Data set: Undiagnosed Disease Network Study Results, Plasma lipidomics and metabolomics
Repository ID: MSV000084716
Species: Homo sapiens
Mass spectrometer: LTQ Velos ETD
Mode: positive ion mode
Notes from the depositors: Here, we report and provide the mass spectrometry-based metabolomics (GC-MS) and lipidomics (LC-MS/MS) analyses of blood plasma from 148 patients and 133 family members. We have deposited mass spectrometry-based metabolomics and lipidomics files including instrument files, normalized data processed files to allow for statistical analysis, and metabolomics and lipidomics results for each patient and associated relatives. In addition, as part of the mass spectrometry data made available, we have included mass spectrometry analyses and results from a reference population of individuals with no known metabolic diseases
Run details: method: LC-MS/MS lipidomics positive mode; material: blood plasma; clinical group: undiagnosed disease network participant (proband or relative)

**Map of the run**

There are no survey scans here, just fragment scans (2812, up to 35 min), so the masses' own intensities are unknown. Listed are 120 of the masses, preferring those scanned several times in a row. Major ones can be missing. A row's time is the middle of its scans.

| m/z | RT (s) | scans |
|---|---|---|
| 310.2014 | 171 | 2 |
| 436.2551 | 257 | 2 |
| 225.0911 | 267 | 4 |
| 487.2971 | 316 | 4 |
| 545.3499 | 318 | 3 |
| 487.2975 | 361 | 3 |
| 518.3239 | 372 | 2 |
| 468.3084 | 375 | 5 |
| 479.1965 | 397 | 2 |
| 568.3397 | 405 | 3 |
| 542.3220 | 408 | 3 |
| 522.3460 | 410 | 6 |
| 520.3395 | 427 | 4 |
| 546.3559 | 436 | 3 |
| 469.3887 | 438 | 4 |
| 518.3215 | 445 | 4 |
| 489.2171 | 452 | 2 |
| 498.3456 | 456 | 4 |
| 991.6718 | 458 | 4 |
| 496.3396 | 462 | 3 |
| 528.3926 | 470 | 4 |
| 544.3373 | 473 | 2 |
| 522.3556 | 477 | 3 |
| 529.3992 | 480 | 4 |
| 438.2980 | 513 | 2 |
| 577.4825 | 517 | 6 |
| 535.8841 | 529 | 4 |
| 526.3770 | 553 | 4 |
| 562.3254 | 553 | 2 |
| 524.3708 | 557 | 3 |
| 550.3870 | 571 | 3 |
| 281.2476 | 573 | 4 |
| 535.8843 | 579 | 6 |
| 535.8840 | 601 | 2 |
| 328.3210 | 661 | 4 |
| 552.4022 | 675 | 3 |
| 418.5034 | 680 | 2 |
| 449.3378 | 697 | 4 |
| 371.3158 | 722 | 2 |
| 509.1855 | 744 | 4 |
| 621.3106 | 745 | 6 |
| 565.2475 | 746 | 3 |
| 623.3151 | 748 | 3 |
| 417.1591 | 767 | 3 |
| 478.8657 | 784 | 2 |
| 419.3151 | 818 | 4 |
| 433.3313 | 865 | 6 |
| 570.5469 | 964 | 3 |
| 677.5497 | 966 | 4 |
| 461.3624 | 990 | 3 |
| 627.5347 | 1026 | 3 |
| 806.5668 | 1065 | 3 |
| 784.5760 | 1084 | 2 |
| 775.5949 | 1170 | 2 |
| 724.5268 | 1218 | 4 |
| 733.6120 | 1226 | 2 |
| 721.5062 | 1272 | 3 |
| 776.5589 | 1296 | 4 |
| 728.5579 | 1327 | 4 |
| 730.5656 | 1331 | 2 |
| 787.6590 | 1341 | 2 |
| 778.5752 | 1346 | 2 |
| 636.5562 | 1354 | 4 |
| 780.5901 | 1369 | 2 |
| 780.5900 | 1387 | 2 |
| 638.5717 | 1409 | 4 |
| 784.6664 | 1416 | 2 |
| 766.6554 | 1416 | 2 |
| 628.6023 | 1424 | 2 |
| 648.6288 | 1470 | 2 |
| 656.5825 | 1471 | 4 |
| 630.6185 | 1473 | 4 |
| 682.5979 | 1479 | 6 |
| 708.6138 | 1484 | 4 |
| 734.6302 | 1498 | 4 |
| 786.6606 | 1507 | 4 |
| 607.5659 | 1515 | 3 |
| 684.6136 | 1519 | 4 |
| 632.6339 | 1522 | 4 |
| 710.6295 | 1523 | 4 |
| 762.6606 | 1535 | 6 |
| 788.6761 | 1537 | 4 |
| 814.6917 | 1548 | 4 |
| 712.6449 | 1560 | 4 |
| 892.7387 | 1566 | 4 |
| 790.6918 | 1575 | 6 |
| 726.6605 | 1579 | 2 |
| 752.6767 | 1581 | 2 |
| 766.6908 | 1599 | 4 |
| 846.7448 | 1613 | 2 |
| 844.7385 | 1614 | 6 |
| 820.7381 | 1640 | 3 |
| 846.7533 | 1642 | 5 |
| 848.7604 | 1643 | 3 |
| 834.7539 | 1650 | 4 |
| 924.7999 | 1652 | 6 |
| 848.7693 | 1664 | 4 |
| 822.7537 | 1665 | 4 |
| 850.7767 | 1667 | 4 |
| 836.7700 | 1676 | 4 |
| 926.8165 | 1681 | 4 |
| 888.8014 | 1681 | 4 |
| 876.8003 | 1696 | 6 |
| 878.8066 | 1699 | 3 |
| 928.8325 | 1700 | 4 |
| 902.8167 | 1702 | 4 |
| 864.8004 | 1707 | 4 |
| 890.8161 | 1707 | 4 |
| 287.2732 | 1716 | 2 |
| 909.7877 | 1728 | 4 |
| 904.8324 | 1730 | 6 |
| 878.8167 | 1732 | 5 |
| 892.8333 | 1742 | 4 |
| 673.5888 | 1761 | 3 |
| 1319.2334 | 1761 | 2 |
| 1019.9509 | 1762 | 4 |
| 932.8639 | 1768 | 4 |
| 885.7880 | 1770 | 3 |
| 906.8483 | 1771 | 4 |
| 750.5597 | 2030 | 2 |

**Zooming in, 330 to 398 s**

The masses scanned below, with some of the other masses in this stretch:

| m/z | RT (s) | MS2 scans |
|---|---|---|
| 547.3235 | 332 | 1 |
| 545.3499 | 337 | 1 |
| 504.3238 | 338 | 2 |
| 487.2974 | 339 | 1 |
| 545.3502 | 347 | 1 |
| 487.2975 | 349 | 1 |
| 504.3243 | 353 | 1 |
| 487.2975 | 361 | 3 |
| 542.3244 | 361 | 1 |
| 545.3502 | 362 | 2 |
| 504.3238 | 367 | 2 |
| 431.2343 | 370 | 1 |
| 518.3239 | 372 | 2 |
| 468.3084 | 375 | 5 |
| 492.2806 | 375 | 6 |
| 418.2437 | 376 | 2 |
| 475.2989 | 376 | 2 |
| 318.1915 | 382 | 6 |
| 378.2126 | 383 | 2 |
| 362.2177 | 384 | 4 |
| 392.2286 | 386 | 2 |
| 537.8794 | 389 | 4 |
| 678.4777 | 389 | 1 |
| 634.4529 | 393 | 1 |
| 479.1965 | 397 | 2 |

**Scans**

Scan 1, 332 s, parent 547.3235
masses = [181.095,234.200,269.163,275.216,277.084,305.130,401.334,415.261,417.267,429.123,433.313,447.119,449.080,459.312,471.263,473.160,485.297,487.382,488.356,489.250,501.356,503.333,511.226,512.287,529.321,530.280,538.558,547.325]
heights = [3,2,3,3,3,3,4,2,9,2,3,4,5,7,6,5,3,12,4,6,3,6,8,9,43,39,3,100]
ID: Neutral losses: H2O + NH3 to 512.287, CO2 to 503.333. No confident formula. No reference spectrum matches.

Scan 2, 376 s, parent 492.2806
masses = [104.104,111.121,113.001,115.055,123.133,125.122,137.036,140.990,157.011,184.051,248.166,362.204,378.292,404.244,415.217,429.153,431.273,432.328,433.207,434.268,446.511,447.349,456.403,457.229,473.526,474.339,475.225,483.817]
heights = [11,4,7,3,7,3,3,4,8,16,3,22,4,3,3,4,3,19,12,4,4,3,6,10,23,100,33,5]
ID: Neutral losses: C3H9N to 433.207. Ion formula C23H42NO10+; adduct and structure open. A better scan would help confirm this.

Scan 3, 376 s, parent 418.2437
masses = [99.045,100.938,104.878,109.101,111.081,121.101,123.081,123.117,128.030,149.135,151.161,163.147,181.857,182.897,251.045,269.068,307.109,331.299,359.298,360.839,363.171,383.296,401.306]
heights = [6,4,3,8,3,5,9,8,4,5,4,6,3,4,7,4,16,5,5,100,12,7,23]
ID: By mass alone: 163.147 C12H19+, 123.117 C9H15+, 123.081 C8H11O+, 109.101 C8H13+, 99.045 C5H7O2+. No confident formula. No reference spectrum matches.

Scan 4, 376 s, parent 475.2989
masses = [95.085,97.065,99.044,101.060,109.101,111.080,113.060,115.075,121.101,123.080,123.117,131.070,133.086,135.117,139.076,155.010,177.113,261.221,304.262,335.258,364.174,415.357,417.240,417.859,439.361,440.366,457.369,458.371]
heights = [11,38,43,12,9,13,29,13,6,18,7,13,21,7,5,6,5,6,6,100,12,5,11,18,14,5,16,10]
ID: By mass alone: 133.086 C6H13O3+, 131.070 C6H11O3+, 113.060 C6H9O2+, 111.080 C7H11O+, 101.060 C5H9O2+. Tentative formulas, best first: C27H43N2O3S+ 0.33. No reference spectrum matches.

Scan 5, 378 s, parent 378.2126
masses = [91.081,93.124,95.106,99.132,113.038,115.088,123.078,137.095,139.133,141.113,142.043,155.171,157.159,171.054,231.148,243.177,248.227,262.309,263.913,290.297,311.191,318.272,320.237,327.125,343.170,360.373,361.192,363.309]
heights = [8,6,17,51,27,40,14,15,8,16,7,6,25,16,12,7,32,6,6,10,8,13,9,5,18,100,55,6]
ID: By mass alone: 157.159 C10H21O+, 141.113 C6H13N4+. No confident formula. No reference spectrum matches.

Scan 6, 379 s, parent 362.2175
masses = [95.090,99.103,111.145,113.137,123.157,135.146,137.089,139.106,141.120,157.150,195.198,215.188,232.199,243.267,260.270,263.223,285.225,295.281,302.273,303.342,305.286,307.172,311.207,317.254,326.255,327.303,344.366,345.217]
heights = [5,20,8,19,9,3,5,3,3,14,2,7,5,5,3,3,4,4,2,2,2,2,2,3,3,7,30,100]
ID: Ion formula C17H32NO7+; adduct and structure open. A better scan would help confirm this.

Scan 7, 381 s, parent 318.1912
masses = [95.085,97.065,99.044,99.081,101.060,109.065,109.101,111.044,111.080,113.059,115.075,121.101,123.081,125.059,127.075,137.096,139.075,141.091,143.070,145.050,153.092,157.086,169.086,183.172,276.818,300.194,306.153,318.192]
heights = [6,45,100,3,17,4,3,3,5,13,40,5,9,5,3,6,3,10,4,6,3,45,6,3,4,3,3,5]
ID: Peaks explained: 157.086 C8H13O3+, 99.044 C5H7O2+, 97.065 C6H9O+. Ion C15H28NO6+, likely [M+NH4]+ of C15H24O6; structure open.
Structure candidates for C15H24O6 [M+NH4]+, most likely first:
- 0.11 CC=COC1C(C2COC(C)(C)O2)OC2OC(C)(C)OC21
- 0.89 none of these

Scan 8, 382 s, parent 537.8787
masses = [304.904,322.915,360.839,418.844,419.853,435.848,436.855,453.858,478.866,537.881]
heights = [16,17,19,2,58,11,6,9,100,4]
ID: Reads as inorganic or metal-containing ion.

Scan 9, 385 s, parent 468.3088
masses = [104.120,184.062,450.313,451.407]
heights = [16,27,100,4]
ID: Ion formula C22H47NO7P+; adduct and structure open. A better scan would help confirm this. Much of the strong signal is not assigned to this ion.

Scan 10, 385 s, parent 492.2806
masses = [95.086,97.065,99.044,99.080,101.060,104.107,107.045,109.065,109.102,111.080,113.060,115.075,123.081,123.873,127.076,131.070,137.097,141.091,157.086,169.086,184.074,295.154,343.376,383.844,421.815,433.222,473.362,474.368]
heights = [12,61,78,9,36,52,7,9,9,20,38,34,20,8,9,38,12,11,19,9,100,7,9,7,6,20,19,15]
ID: By mass alone: 131.070 C6H11O3+, 113.060 C6H9O2+, 104.107 C5H14NO+, 101.060 C5H9O2+, 99.044 C5H7O2+. No confident formula. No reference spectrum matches.

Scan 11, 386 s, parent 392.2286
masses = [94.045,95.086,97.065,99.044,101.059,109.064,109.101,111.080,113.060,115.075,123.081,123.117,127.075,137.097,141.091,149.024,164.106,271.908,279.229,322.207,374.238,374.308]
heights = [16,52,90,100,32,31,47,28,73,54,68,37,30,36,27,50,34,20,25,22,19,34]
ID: Ion formula probably C18H34NO8+. A better scan would help confirm this.

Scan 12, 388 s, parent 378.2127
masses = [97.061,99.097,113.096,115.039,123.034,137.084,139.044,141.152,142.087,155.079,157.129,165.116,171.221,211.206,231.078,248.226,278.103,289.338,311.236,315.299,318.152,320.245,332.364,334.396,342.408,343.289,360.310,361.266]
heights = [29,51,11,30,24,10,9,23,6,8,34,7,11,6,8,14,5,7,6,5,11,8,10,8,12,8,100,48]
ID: By mass alone: 115.039 C5H7O3+, 113.096 C7H13O+. No confident formula. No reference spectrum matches.

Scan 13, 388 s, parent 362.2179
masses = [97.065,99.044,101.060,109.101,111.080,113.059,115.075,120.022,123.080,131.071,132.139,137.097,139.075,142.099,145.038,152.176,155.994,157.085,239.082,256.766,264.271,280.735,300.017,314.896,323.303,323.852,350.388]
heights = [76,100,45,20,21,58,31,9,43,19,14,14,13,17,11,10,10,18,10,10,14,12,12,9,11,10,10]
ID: Fragments: 99.044 C5H7O2+, 97.065 C6H9O+. Ion C17H32NO7+, likely [M+NH4]+ of C17H28O7; structure open.

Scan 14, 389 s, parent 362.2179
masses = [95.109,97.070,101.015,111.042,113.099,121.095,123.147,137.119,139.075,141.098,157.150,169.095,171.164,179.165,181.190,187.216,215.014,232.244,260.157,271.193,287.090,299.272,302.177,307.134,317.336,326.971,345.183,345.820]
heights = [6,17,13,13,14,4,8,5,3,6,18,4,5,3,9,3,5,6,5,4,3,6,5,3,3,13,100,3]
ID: Ion formula C17H32NO7+; adduct and structure open. A better scan would help confirm this.

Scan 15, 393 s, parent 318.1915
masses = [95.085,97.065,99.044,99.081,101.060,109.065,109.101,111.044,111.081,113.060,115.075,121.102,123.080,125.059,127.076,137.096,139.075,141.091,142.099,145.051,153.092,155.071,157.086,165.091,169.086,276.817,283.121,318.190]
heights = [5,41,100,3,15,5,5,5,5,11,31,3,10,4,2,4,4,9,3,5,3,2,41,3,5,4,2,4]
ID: Fragments: 157.086 C8H13O3+, 99.044 C5H7O2+, 97.065 C6H9O+. Ion C15H28NO6+, likely [M+NH4]+ of C15H24O6; structure open.
Structure candidates for C15H24O6 [M+NH4]+, most likely first:
- 0.11 CC=COC1C(C2COC(C)(C)O2)OC2OC(C)(C)OC21
- 0.89 none of these

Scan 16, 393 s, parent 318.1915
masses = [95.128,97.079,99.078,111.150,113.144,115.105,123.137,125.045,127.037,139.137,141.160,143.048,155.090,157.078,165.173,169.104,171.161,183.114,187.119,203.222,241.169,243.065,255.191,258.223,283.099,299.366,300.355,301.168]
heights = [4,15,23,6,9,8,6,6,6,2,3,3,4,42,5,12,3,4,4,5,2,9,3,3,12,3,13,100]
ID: Ion formula C15H28NO6+; adduct and structure open. A better scan would help confirm this.

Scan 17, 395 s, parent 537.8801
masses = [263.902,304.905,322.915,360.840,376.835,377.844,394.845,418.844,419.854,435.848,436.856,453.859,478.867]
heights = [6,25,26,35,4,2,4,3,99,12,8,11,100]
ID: Reads as inorganic or metal-containing ion.

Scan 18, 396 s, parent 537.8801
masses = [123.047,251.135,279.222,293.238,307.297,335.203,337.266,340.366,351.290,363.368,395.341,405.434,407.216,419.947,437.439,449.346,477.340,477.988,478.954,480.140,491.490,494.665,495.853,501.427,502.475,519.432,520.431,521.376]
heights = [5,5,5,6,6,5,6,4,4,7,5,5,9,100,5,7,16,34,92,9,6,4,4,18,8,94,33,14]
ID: Reads as inorganic or metal-containing ion. A better scan would help confirm this.

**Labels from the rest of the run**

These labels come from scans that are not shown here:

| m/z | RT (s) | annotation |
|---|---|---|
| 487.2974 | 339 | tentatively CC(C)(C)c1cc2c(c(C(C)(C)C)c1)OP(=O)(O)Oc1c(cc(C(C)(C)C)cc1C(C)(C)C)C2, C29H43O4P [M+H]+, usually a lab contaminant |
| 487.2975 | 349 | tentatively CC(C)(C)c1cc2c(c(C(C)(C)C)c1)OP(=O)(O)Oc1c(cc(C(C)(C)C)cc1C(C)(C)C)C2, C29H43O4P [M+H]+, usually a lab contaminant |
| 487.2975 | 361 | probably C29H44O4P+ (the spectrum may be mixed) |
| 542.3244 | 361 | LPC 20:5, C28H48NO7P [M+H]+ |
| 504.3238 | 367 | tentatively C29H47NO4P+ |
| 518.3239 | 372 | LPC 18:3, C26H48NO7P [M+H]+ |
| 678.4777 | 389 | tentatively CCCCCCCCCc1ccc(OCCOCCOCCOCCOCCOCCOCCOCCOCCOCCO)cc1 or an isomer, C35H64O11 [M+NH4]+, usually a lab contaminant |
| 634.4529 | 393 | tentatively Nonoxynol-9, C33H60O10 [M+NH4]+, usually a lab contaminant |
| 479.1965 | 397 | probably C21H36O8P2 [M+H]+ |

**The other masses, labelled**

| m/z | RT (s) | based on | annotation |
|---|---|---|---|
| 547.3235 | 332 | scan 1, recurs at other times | unassigned (perhaps background, or a peak's tail) |
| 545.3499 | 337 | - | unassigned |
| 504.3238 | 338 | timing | probably [M+NH4]+ of the molecule that gives 487.2974 (C29H43O4P), usually a lab contaminant |
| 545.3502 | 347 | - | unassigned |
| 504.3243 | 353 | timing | probably [M+NH4]+ of the molecule that gives 487.2975 (C29H43O4P), usually a lab contaminant |
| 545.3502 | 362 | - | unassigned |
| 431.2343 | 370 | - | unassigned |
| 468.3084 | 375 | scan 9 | probably C22H47NO7P+ (the spectrum may be mixed) |
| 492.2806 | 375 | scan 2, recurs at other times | probably C23H42NO10+ (perhaps background, or a peak's tail) |
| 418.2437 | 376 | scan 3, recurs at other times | unassigned (perhaps background, or a peak's tail) |
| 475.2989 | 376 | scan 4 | unassigned |
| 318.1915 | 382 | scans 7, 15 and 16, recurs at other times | probably C15H24O6 [M+NH4]+ (perhaps background, or a peak's tail) |
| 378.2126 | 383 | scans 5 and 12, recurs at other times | unassigned (perhaps background, or a peak's tail) |
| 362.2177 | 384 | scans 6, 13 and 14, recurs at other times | probably C17H28O7 [M+NH4]+ (perhaps background, or a peak's tail) |
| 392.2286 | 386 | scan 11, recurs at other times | tentatively C18H34NO8+ (perhaps background, or a peak's tail) |
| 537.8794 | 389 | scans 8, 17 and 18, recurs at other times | probably an inorganic or metal-containing ion (perhaps background, or a peak's tail) |

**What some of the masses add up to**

- At 339 s, 2 masses probably come from one molecule, tentatively CC(C)(C)c1cc2c(c(C(C)(C)C)c1)OP(=O)(O)Oc1c(cc(C(C)(C)C)cc1C(C)(C)C)C2 (C29H43O4P), usually a lab contaminant: 487.2974 [M+H]+ and 504.3238 [M+NH4]+.
- At 349 s, 2 masses probably come from one molecule, tentatively CC(C)(C)c1cc2c(c(C(C)(C)C)c1)OP(=O)(O)Oc1c(cc(C(C)(C)C)cc1C(C)(C)C)C2 (C29H43O4P), usually a lab contaminant: 487.2975 [M+H]+ and 504.3243 [M+NH4]+.